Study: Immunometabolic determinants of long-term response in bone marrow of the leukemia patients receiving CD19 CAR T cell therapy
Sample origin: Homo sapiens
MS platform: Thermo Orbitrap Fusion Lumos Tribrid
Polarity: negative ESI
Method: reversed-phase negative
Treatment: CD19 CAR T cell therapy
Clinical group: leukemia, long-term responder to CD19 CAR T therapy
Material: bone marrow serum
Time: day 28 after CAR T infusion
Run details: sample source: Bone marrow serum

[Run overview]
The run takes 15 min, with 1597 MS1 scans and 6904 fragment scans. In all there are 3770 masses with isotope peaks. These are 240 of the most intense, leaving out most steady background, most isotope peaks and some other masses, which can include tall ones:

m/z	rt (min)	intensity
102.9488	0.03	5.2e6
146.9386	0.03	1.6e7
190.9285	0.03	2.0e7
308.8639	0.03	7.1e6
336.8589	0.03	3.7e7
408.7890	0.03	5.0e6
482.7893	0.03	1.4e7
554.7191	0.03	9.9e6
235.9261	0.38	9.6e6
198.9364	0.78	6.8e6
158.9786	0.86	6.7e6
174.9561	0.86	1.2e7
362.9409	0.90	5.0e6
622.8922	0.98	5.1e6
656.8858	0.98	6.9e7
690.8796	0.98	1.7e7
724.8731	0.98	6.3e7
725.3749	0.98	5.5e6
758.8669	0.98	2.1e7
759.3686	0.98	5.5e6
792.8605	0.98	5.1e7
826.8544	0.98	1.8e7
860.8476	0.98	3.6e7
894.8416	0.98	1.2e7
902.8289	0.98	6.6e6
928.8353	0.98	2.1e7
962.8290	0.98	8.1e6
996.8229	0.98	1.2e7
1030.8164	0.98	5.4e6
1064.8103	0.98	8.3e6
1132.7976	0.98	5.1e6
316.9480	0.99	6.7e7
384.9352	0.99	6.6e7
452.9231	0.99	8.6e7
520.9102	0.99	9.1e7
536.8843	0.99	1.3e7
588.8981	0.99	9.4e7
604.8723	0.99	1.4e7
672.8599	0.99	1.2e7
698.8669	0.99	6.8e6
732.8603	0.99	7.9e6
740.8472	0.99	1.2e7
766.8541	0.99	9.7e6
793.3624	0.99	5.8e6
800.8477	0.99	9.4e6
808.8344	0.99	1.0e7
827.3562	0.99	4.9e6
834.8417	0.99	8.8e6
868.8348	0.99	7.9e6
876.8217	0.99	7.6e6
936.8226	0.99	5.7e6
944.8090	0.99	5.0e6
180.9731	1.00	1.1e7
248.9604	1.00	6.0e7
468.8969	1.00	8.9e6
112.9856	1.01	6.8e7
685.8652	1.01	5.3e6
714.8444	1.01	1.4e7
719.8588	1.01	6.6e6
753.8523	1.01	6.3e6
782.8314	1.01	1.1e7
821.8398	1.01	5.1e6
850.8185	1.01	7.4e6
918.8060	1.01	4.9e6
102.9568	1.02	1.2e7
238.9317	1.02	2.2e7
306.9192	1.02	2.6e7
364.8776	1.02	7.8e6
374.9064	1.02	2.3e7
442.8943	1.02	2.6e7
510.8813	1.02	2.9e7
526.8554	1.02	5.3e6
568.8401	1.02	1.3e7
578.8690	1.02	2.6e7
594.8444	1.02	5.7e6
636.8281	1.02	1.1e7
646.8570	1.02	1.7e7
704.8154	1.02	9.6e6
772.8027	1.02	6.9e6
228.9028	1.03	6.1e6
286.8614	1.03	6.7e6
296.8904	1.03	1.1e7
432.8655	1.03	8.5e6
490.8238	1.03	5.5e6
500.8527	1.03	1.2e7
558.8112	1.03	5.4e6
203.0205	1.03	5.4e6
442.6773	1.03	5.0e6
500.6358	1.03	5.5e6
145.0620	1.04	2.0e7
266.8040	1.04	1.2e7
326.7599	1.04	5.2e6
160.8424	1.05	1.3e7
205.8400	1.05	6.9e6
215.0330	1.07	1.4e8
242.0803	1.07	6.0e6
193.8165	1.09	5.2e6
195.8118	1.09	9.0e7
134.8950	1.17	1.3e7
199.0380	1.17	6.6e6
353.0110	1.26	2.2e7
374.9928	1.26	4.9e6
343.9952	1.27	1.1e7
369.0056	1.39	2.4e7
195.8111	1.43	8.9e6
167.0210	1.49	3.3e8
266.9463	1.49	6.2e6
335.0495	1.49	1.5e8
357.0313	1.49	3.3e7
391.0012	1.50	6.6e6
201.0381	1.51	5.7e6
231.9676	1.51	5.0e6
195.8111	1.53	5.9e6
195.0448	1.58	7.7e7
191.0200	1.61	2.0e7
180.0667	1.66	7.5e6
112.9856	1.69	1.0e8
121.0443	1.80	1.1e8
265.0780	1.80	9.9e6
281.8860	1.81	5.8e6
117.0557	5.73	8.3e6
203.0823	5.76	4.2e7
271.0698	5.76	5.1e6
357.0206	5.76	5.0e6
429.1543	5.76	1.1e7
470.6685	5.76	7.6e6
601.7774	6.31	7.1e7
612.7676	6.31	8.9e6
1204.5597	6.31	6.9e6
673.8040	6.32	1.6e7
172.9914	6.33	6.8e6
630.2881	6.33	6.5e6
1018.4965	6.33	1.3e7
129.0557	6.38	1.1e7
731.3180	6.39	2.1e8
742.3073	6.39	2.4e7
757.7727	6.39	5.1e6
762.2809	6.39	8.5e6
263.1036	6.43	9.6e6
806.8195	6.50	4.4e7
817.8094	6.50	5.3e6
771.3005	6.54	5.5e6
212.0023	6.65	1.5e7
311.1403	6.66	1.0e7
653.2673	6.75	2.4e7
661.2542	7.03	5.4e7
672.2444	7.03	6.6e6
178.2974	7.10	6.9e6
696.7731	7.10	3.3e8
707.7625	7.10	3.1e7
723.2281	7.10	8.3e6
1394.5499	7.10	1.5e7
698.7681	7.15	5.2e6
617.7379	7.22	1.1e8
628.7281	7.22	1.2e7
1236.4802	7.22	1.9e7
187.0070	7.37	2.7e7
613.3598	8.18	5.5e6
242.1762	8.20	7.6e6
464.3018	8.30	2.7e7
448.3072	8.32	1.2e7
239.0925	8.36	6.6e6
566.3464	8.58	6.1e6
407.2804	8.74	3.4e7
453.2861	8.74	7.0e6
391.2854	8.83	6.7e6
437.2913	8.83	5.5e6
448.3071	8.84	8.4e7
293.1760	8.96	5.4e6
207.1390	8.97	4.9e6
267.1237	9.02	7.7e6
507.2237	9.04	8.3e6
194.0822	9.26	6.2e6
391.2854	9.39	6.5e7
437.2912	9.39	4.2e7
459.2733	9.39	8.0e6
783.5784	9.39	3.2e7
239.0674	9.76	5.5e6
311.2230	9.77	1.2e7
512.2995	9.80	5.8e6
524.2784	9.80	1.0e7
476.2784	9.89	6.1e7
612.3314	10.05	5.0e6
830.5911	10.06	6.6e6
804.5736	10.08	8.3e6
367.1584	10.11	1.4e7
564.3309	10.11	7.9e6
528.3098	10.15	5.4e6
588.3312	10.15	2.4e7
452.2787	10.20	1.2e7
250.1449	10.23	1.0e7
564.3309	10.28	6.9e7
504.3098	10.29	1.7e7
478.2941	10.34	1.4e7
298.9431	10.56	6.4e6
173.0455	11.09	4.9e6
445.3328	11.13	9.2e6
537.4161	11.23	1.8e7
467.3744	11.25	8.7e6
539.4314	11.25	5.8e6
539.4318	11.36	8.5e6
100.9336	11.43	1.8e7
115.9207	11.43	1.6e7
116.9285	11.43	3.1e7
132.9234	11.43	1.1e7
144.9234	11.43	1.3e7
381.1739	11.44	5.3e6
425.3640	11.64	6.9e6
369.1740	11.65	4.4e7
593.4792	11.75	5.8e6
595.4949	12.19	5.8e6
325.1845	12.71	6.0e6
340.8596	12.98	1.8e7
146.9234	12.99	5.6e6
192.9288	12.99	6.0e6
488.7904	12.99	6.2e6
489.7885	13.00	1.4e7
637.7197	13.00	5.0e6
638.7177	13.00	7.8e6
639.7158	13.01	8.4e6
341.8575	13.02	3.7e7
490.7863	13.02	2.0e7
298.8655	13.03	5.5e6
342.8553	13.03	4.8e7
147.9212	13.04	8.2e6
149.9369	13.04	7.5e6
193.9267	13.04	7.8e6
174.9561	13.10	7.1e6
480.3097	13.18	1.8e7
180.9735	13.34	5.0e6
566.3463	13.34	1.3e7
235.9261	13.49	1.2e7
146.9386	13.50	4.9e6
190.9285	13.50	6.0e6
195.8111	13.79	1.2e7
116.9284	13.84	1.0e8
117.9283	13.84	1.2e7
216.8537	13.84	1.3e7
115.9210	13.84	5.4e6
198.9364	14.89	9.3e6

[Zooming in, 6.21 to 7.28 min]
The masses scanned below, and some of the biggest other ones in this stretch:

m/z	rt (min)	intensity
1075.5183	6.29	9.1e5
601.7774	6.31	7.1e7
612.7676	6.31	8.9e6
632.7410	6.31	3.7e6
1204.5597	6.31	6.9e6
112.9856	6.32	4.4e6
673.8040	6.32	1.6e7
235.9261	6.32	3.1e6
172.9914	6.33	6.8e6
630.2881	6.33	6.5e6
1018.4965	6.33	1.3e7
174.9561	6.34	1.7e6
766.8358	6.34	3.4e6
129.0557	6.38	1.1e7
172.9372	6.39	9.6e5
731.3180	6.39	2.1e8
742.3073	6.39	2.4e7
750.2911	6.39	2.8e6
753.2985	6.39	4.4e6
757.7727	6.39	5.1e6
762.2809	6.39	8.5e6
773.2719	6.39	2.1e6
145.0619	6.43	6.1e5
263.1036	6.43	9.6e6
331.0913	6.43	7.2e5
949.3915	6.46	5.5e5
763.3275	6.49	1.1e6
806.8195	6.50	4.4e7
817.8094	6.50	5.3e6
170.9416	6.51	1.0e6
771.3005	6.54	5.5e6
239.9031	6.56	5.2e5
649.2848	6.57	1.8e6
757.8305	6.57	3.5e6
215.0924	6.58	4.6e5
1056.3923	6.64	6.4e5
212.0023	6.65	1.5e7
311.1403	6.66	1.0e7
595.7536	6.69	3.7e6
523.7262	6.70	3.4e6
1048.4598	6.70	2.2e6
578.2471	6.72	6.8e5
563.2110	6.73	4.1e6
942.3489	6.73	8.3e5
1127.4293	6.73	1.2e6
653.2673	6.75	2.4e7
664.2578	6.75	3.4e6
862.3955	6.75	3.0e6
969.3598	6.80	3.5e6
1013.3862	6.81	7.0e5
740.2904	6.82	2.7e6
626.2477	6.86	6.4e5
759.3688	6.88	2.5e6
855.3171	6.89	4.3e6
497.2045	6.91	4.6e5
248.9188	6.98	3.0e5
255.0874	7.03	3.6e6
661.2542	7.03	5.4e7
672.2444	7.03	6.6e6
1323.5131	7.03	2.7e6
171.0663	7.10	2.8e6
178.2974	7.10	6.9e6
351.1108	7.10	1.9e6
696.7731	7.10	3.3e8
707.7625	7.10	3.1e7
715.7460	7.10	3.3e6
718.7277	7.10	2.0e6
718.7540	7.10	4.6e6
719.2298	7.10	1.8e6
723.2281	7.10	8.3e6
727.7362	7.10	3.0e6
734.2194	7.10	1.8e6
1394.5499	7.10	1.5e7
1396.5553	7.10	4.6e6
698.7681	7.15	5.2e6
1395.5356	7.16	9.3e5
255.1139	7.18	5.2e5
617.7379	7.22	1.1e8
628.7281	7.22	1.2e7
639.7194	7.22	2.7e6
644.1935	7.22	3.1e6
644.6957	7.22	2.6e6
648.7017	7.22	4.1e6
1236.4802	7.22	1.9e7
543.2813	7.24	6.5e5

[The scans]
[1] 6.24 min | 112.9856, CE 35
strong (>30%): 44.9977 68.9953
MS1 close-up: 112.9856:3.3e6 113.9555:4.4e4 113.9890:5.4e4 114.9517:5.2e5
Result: Likely Trifluoroacetic acid, O=C(O)C(F)(F)F (C2HF3O2, [M-H]-). Class: Carboxylic acids and derivatives.
Chance of each structure for C2HF3O2 [M-H]-:
Trifluoroacetic acid, O=C(O)C(F)(F)F 0.81
none of these 0.19
Peaks:
68.9953 = CF3- loss of CO2

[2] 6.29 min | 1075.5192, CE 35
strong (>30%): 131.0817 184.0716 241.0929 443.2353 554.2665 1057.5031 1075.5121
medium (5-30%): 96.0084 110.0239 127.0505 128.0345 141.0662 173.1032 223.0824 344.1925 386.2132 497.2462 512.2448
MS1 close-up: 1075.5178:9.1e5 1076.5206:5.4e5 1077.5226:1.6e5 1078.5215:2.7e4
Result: Neutral losses: H2O to 1057.5031.

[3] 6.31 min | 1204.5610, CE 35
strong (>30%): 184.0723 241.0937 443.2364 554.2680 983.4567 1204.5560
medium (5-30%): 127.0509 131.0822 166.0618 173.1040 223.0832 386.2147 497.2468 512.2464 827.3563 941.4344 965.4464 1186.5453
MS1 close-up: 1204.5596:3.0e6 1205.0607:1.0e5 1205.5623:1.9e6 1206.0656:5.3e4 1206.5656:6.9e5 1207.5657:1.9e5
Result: Ion formula probably C51H78N15O19-.
Peaks:
1204.5560 = C51H78N15O19- (precursor)
1186.5453 = C51H76N15O18- loss of H2O
512.2464 = C25H38NO10-
223.0832 = C9H11N4O3-
184.0723 = C7H10N3O3-
173.1040 = C6H13N4O2-
166.0618 = C7H8N3O2-
131.0822 = C5H11N2O2-
127.0509 = C5H7N2O2-

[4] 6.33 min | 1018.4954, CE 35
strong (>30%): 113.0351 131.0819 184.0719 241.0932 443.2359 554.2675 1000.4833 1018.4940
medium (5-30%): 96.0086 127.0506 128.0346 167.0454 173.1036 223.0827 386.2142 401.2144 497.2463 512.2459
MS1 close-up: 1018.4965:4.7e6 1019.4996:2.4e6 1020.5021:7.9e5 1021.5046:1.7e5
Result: Ion formula probably C44H68N13O15-.
Peaks:
1018.4940 = C44H68N13O15- (precursor)
1000.4833 = C44H66N13O14- loss of H2O
386.2142 = C15H28N7O5-
241.0932 = C9H13N4O4-
223.0827 = C9H11N4O3-
184.0719 = C7H10N3O3-
173.1036 = C6H13N4O2-
167.0454 = C7H7N2O3-
131.0819 = C5H11N2O2-
128.0346 = C5H6NO3-
127.0506 = C5H7N2O2-
113.0351 = C4H5N2O2-
96.0086 = C4H2NO2-

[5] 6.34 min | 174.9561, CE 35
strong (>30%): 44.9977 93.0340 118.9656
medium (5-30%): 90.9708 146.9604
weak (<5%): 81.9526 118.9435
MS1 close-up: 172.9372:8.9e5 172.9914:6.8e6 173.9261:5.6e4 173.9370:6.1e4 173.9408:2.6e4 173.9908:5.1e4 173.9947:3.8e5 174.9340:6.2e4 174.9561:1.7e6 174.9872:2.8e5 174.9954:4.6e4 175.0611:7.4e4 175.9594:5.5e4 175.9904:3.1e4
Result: Likely inorganic or metal-containing ion. A better scan would help confirm this.

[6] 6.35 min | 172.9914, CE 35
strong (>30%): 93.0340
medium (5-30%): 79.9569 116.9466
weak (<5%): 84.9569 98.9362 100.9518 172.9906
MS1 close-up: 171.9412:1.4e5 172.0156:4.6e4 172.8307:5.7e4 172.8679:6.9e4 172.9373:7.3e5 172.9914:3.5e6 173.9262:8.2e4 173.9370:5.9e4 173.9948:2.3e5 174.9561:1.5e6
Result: Likely Phenylsulfate, O=S(=O)(O)Oc1ccccc1 (C6H6O4S, [M-H]-). Class: Organic sulfuric acids and derivatives.
Chance of each structure for C6H6O4S [M-H]-:
Phenylsulfate, O=S(=O)(O)Oc1ccccc1 0.82
none of these 0.18
Peaks:
172.9906 = C6H5O4S- (precursor)
93.0340 = C6H5O- from *Oc1ccccc1

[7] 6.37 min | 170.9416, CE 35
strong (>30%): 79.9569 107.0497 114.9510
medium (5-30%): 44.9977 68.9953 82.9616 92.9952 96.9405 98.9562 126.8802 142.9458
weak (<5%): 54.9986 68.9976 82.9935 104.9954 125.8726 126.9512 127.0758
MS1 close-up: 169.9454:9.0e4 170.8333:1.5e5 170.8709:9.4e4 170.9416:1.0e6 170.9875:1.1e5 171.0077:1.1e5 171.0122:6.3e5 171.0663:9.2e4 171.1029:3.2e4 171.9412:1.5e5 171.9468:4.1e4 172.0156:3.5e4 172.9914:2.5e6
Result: Unknown. The spectrum may be mixed.

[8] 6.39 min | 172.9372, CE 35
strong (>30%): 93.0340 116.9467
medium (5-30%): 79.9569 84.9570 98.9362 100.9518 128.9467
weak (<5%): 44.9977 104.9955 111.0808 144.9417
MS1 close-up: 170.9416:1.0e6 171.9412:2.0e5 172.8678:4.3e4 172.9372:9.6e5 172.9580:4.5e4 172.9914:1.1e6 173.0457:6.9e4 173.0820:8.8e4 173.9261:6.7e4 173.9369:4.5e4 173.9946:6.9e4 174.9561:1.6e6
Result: Likely inorganic or metal-containing ion. A better scan would help confirm this. The spectrum may be mixed.

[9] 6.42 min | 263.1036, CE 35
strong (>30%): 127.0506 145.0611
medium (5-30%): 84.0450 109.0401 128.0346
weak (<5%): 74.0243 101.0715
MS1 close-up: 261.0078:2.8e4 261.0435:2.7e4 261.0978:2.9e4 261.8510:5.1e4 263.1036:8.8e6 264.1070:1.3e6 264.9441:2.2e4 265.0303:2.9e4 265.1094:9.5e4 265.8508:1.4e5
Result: Phenylacetylglutamine, C13H16N2O4, [M-H]-, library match (level 2). SMILES N=C(O)CCC(N=C(O)Cc1ccccc1)C(=O)O. Class: Carboxylic acids and derivatives.
Peaks:
145.0611 = C5H9N2O3-
128.0346 = C5H6NO3- from *C(CCC(=N)O)C(=O)O
127.0506 = C5H7N2O2-
109.0401 = C5H5N2O-
101.0715 = C4H9N2O-
84.0450 = C4H6NO-
74.0243 = C2H4NO2- glycinate

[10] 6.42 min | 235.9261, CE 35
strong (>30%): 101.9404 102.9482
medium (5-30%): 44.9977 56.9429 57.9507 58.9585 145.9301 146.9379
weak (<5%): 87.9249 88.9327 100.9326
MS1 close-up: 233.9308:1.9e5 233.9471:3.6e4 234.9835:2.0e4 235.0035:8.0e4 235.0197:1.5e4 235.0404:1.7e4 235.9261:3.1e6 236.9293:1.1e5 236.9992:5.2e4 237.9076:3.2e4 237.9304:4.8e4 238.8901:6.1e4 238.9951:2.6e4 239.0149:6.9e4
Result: Likely inorganic or metal-containing ion.

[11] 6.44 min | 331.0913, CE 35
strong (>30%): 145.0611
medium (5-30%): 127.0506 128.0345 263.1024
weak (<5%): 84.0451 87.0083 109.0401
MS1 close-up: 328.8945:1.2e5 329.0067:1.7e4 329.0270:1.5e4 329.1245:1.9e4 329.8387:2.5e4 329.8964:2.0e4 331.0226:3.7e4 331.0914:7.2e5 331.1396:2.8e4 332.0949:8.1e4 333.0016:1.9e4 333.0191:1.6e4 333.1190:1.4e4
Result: Appears at about the same time as scan 9, and the two masses fit one molecule, C13H16N2O4, as [M-H]- there and [M-H+HCOONa]- here. Likely Phenylacetylglutamine, NC(=O)CCC(NC(=O)Cc1ccccc1)C(=O)O (C13H16N2O4, [M-H+HCOONa]-). This ion alone may not settle the call.
Peaks:
263.1024 = C13H15N2O4- loss of CHNaO2
145.0611 = C5H9N2O3- from *NC(CCC(N)=O)C(=O)O
128.0345 = C5H6NO3- from *C(CCC(N)=O)C(=O)O
127.0506 = C5H7N2O2-

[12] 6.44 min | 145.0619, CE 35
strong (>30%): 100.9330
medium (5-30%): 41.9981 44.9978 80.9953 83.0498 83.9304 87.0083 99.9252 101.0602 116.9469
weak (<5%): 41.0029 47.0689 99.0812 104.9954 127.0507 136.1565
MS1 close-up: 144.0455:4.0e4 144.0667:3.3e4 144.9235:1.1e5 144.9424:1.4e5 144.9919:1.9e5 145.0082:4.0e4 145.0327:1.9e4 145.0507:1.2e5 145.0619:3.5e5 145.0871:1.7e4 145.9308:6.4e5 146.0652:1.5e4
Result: Appears at about the same time as scan 9, whose fragments include this mass, so it may be a piece broken off in the ion source. Going by this scan only: C5H9N2O3-; most likely C5H10N2O3 as [M-H]-. No structure assigned. Much of the strong signal is not assigned to this ion. The spectrum may be mixed.

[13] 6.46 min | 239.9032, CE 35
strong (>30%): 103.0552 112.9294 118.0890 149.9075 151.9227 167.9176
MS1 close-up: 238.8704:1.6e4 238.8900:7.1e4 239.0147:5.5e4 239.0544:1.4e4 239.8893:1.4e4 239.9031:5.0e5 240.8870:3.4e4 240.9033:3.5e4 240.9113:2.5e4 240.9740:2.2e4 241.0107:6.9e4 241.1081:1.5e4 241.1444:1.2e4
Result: Reads as iron adduct ion (FeC3H4O7S-).

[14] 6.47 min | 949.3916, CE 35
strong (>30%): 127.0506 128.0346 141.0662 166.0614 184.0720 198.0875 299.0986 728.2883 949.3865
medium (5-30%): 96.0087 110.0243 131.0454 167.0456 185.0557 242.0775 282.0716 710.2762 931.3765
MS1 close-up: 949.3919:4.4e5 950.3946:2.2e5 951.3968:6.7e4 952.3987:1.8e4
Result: Neutral losses: H2O to 931.3765.

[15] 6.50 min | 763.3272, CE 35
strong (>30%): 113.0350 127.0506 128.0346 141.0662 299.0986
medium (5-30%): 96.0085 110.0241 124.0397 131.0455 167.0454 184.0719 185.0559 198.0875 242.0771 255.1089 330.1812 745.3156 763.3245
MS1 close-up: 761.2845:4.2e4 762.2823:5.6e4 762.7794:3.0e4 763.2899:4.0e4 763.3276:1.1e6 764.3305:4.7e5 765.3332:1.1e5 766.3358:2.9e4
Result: Not annotated.

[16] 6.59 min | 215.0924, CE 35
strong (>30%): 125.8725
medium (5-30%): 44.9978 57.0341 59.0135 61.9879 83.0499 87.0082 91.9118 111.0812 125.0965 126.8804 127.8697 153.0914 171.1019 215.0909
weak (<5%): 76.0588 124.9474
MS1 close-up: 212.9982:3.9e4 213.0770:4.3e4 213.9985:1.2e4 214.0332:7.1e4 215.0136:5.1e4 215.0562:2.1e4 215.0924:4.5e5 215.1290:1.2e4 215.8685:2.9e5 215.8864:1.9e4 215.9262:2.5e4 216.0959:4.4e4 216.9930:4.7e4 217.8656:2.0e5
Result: Ion formula probably C10H15O5-. Much of the strong signal is not assigned to this ion.

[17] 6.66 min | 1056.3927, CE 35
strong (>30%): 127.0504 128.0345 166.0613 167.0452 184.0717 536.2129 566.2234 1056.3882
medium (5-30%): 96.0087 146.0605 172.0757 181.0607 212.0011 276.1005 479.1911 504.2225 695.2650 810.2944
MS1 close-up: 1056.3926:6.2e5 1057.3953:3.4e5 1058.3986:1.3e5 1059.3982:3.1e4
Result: No confident match or formula.

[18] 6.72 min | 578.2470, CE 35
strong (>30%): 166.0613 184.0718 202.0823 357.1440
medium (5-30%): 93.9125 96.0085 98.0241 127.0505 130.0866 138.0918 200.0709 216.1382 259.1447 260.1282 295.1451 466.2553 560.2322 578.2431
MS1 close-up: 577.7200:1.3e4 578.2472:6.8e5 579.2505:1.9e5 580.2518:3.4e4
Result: Ion formula probably C26H36N5O10-.
Peaks:
578.2431 = C26H36N5O10- (precursor)
560.2322 = C26H34N5O9- loss of H2O
357.1440 = C19H21N2O5-
260.1282 = C15H18NO3-
259.1447 = C15H19N2O2-
216.1382 = C14H18NO-
202.0823 = C7H12N3O4-
200.0709 = C12H10NO2-
184.0718 = C7H10N3O3-
166.0613 = C7H8N3O2-
138.0918 = C8H12NO-
130.0866 = C6H12NO2-
127.0505 = C5H7N2O2-
98.0241 = C4H4NO2-
96.0085 = C4H2NO2-

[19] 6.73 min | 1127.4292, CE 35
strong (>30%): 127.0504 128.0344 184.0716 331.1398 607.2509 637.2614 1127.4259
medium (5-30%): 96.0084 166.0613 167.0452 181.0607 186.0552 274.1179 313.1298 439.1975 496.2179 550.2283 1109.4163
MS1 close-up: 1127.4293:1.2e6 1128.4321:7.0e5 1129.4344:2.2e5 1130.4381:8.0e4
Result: Not annotated.

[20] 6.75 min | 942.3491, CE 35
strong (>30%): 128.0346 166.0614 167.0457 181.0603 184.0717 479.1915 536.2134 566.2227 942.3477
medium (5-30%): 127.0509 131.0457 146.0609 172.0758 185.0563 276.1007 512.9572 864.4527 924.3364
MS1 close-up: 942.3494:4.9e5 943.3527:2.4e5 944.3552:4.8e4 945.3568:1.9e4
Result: Unknown.

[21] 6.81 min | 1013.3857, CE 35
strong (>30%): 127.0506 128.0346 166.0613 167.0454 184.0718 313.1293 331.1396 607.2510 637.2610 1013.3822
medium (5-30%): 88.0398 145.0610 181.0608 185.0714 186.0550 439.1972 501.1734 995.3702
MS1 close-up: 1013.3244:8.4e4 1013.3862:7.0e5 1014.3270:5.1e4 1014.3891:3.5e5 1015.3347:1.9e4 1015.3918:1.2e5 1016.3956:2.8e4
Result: Neutral losses: H2O to 995.3702.

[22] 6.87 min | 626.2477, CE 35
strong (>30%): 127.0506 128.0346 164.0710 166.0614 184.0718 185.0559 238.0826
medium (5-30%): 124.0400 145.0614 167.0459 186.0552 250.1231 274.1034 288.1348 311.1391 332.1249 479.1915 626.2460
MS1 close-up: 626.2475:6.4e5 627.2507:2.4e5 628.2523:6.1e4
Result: Unknown.

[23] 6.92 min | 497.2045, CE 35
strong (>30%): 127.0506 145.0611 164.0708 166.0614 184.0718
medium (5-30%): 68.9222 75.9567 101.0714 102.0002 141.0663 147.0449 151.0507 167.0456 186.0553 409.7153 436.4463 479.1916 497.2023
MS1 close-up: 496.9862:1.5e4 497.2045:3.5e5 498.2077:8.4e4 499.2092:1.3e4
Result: Ion formula probably C25H29N4O7-.
Peaks:
497.2023 = C25H29N4O7- (precursor)
479.1916 = C25H27N4O6- loss of H2O
186.0553 = C11H8NO2-
184.0718 = C7H10N3O3-
167.0456 = C7H7N2O3-
166.0614 = C7H8N3O2-
164.0708 = C9H10NO2-
151.0507 = C7H7N2O2-
147.0449 = C9H7O2-
145.0611 = C5H9N2O3-
141.0663 = C6H9N2O2-
127.0506 = C5H7N2O2-
101.0714 = C4H9N2O-

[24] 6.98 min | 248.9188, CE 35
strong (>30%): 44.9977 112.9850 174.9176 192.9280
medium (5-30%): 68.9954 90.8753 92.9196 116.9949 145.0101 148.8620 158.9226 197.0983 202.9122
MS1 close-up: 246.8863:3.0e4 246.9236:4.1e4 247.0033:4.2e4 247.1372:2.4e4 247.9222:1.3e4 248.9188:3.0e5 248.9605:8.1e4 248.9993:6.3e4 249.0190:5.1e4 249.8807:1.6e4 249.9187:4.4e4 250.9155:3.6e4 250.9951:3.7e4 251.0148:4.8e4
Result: Likely inorganic or metal-containing ion.

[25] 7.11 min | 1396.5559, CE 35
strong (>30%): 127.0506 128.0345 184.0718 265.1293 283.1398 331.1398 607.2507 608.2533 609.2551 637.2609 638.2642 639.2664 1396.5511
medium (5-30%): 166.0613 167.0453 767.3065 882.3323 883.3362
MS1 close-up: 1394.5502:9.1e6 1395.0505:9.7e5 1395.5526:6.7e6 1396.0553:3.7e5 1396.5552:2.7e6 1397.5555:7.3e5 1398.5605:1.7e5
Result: No confident match or formula.

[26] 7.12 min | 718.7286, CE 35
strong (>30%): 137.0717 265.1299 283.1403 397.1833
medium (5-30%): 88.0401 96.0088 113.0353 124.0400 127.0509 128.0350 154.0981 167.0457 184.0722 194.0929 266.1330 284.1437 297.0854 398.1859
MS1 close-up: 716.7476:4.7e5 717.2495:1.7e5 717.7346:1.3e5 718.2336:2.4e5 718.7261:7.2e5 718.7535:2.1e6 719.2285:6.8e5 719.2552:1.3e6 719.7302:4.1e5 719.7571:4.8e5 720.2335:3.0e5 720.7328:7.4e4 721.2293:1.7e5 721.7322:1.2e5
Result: Likely multiply charged ion. This ion alone may not settle the call. The spectrum may be mixed.

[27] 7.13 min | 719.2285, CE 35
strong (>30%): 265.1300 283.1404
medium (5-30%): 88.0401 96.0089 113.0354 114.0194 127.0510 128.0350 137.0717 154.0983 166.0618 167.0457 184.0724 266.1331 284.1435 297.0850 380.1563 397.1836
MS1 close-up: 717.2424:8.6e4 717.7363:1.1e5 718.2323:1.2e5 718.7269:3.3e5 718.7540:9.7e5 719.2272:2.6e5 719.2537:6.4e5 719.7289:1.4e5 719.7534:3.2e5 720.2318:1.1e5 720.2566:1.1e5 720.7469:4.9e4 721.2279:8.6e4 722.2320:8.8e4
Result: No annotation. The spectrum may be mixed.

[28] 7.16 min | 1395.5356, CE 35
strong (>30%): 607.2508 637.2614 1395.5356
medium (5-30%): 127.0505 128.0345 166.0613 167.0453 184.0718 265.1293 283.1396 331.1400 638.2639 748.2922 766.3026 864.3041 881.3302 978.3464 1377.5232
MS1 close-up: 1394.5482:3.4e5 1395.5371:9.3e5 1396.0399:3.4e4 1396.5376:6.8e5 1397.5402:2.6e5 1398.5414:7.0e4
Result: No annotation.

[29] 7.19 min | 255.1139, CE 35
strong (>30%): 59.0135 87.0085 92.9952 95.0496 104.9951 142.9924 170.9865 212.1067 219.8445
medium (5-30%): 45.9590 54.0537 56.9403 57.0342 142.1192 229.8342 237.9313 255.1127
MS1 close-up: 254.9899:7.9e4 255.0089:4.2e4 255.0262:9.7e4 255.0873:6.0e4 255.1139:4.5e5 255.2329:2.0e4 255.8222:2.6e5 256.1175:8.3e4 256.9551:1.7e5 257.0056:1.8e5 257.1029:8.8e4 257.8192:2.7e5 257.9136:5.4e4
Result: Ion formula probably C15H15N2O2-. Much of the strong signal is not assigned to this ion. The spectrum may be mixed.

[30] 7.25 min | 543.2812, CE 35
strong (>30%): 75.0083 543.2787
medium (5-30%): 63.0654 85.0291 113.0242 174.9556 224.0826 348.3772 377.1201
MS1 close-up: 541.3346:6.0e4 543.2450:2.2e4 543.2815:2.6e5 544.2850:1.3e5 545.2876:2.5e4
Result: C27H43O11-; most likely C27H44O11 as [M-H]-. No structure assigned.
Peaks:
543.2787 = C27H43O11- (precursor)
224.0826 = C15H12O2-•
113.0242 = C5H5O3-
85.0291 = C4H5O2-
75.0083 = C2H3O3-

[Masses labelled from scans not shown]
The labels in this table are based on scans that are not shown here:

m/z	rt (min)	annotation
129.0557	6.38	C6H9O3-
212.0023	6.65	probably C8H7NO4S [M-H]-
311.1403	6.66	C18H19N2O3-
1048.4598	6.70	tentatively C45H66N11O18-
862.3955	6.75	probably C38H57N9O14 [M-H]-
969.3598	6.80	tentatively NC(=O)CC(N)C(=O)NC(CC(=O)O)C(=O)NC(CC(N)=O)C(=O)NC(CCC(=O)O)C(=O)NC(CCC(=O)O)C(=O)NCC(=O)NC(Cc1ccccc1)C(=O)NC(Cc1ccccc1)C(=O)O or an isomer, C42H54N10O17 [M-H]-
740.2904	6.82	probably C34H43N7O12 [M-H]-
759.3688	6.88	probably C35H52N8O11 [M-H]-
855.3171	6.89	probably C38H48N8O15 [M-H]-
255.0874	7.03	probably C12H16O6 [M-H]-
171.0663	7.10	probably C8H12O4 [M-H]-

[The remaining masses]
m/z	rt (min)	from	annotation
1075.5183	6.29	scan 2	unassigned
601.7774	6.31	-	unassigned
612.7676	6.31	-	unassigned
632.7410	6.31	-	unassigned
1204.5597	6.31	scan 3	tentatively C51H78N15O19-
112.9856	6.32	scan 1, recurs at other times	likely Trifluoroacetic acid, C2HF3O2 [M-H]-, usually a lab contaminant (perhaps background, or a peak's tail)
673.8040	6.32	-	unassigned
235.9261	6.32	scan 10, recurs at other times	probably an inorganic or metal-containing ion (perhaps background, or a peak's tail)
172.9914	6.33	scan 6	likely Phenylsulfate, C6H6O4S [M-H]-
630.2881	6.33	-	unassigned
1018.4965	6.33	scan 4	tentatively C44H68N13O15-
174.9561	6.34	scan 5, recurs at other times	probably an inorganic or metal-containing ion (perhaps background, or a peak's tail)
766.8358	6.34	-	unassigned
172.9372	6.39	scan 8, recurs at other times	probably an inorganic or metal-containing ion (perhaps background, or a peak's tail)
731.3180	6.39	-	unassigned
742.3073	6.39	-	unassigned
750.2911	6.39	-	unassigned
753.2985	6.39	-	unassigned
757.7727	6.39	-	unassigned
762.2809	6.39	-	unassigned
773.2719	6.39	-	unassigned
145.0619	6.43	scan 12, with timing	C5H9N2O3-, probably an in-source fragment of the molecule that gives 263.1036 (putatively Phenylacetylglutamine)
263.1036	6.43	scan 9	putatively Phenylacetylglutamine, C13H16N2O4 [M-H]-
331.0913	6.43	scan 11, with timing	probably [M-H+HCOONa]- of the molecule that gives 263.1036 (putatively Phenylacetylglutamine)
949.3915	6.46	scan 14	unassigned
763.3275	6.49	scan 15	unassigned
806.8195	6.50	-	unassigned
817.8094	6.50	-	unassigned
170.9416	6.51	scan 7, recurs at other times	unassigned (perhaps background, or a peak's tail)
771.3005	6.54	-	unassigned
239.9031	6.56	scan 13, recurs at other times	probably an iron adduct ion (perhaps background, or a peak's tail)
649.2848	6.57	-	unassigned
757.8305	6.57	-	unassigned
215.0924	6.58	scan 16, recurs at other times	tentatively C10H15O5- (the spectrum may be mixed) (perhaps background, or a peak's tail)
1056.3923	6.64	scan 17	unassigned
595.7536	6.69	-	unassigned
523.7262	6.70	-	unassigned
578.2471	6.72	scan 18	tentatively C26H36N5O10-
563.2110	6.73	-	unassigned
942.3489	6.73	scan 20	unassigned
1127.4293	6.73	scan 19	unassigned
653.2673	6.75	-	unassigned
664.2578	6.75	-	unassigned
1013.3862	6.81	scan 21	unassigned
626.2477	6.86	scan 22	unassigned
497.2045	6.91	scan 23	tentatively C25H29N4O7-
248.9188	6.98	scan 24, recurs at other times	probably an inorganic or metal-containing ion (perhaps background, or a peak's tail)
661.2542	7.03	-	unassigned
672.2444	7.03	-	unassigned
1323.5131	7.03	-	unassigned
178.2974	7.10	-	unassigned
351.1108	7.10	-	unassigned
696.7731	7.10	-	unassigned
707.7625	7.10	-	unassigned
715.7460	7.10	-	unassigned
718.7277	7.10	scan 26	probably a multiply charged ion
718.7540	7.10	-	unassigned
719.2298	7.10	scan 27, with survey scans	probably an isotope peak of 718.7277
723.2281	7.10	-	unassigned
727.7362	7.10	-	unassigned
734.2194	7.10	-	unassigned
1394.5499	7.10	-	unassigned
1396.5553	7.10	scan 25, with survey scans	probably an isotope peak of 1394.5499
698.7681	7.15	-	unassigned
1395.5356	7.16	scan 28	unassigned
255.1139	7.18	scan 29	tentatively C15H15N2O2- (the spectrum may be mixed)
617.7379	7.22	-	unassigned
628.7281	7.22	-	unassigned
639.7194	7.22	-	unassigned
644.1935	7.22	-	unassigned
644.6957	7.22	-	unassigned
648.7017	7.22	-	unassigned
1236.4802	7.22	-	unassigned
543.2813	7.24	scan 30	probably C27H44O11 [M-H]-

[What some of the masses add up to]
- At 6.43 min, 3 masses probably come from one molecule, putatively Phenylacetylglutamine (C13H16N2O4): 263.1036 [M-H]-, 331.0913 [M-H+HCOONa]- and 145.0619 fragment.